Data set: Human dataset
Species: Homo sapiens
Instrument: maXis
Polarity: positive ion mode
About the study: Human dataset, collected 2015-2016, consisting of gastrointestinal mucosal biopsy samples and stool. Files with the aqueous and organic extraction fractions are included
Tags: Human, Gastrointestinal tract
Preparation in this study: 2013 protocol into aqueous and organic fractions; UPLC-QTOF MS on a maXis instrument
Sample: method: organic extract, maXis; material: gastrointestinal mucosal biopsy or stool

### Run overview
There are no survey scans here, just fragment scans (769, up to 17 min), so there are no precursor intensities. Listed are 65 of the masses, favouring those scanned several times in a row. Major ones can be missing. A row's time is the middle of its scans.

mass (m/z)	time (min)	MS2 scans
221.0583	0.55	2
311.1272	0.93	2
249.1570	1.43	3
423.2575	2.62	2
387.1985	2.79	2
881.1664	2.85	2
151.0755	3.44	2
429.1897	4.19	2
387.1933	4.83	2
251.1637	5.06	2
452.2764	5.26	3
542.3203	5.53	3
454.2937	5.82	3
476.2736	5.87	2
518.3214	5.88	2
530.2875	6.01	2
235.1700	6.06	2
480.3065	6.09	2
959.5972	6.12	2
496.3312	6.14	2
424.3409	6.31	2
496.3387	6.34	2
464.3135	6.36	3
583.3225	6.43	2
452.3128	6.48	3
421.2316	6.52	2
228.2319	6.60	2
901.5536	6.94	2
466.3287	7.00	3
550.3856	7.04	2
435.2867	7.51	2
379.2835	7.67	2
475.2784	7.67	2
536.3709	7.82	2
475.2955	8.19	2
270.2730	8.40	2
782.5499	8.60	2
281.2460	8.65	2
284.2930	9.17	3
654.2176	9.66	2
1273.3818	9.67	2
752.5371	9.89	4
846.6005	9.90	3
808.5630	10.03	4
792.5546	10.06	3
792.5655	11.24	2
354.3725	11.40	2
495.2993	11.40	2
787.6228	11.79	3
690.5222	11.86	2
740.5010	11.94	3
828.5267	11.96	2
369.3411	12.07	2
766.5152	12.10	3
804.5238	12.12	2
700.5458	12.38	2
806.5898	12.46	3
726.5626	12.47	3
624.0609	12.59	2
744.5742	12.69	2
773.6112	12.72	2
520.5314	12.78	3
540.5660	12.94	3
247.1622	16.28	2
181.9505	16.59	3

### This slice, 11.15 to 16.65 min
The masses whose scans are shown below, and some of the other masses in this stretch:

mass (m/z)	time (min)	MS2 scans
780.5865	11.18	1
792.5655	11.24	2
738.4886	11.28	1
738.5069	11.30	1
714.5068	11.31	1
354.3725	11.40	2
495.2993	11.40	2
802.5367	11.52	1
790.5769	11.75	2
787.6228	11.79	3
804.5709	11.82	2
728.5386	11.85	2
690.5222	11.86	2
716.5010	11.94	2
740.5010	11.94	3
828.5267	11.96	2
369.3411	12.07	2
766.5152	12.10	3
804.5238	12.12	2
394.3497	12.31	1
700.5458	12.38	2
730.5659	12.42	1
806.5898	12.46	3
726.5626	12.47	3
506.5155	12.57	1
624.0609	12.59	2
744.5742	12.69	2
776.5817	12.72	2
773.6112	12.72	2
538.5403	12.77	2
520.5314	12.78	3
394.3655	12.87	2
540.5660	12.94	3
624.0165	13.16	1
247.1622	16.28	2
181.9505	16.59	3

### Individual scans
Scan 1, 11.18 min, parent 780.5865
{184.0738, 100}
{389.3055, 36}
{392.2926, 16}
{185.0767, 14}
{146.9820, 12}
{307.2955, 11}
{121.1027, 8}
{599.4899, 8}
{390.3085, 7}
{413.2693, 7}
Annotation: Composition C45H83NO7P+; not identified further. (p = 0.93).
Assigned peaks: m/z 184.0738 C5H15NO4P+ | m/z 389.3055 C25H41O3+

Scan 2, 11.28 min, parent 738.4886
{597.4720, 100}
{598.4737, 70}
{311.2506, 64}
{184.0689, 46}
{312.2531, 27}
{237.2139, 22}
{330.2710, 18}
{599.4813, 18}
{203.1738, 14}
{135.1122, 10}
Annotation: Neutral losses: C2H8NO4P to 597.4720. Small ions: 135.1122 C5H15N2O2+.

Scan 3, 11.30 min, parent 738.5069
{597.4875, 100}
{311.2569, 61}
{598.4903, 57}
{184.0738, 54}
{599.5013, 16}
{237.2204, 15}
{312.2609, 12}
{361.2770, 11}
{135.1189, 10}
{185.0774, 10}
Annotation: Composition C41H73NO8P+; not identified further. (p = 1.00). Class: Glycerophospholipids.
Assigned peaks: m/z 184.0738 C5H15NO4P+ | m/z 237.2204 C16H29O+ | m/z 311.2569 C19H35O3+ | m/z 597.4875 C39H65O4+ (C2H8NO4P lost) | m/z 599.5013 C39H67O4+ (C2H6NO4P lost)

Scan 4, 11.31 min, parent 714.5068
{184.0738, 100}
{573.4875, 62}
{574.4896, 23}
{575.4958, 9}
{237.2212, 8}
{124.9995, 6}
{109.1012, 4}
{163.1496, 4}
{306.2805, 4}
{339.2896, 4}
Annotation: Composition C39H73NO8P+; not identified further. (p = 1.00). Class: Glycerophospholipids.
Assigned peaks: m/z 109.1012 C8H13+ | m/z 124.9995 C2H6O4P+ | m/z 163.1496 C12H19+ | m/z 184.0738 C5H15NO4P+ | m/z 237.2212 C16H29O+ | m/z 306.2805 C20H36NO+ | m/z 573.4875 C37H65O4+ (C2H8NO4P lost)

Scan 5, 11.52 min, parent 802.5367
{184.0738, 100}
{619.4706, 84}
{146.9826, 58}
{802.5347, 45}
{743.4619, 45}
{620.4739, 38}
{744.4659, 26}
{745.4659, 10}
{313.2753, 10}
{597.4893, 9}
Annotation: Composition C44H78NNaO8P+; not identified further. (p = 0.94).
Assigned peaks: m/z 146.9826 C2H5NaO4P+ | m/z 313.2753 C19H37O3+ | m/z 743.4619 C41H69NaO8P+ (C3H9N lost) | m/z 802.5347 C44H78NNaO8P+ precursor

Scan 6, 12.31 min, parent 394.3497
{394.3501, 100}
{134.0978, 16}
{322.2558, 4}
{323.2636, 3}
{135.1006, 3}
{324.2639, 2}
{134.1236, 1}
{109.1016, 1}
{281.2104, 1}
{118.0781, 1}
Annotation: Small ions: 134.0978 C9H12N+, 109.1016 C8H13+. Ranked ion formulas (unconfirmed): C25H48NS+ 0.11.

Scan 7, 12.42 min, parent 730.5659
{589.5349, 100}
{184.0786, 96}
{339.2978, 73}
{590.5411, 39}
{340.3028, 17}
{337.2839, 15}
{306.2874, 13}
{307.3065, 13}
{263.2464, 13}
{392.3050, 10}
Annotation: Best ion formula, uncertain: C41H81NO7P+. A better scan would help confirm this. Some main peaks are unassigned, so the spectrum may be mixed.

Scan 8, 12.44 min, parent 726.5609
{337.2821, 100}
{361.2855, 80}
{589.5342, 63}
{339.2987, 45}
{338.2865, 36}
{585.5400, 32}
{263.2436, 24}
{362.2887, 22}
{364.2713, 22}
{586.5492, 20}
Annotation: Neutral losses: C2H8NO4P to 585.5400.

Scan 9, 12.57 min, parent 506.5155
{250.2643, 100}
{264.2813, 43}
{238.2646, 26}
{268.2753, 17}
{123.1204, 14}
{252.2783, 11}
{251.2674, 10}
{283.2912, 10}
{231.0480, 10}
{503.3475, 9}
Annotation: No annotation.

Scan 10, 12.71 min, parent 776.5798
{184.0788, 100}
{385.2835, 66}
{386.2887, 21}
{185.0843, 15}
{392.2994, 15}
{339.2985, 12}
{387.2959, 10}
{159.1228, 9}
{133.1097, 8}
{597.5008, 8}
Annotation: Best ion formula, uncertain: C42H83NO9P+.

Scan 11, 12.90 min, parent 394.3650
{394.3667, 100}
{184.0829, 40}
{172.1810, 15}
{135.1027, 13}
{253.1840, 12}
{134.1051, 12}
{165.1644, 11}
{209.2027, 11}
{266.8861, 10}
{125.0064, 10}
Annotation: Small ions: 172.1810 C9H22N3+, 165.1644 C12H21+.

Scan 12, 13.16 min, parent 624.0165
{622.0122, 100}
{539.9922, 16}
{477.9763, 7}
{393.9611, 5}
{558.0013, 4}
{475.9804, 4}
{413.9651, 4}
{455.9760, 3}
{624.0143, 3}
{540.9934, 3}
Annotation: Reads as inorganic or metal-containing ion. (p = 0.80)

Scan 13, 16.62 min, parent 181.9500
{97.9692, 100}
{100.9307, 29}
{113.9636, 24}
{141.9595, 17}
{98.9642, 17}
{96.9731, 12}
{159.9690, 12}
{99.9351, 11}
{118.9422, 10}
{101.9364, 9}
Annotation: Reads as inorganic or metal-containing ion. A better scan would help confirm this. (p = 0.78)

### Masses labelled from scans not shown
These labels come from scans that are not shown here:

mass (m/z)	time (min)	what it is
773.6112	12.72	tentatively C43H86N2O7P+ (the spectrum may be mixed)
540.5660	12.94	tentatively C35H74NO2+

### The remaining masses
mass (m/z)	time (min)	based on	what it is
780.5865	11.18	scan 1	C45H83NO7P+
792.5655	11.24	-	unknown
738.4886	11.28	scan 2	unknown
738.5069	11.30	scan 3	C41H73NO8P+
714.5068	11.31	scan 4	C39H73NO8P+
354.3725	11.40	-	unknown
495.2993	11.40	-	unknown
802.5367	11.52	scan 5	C44H78NNaO8P+
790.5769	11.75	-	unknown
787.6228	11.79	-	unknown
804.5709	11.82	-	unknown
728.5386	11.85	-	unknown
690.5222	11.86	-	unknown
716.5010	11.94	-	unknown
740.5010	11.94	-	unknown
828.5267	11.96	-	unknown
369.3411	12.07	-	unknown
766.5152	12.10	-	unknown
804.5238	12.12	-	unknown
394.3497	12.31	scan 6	unknown
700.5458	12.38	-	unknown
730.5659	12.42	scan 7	tentatively C41H81NO7P+ (the spectrum may be mixed)
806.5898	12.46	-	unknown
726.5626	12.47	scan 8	unknown
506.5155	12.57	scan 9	unknown
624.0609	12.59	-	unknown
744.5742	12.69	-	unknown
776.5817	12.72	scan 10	tentatively C42H83NO9P+
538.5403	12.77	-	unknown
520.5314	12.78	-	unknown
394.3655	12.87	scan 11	unknown
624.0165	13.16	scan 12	probably an inorganic or metal-containing ion
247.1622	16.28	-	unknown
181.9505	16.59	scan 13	probably an inorganic or metal-containing ion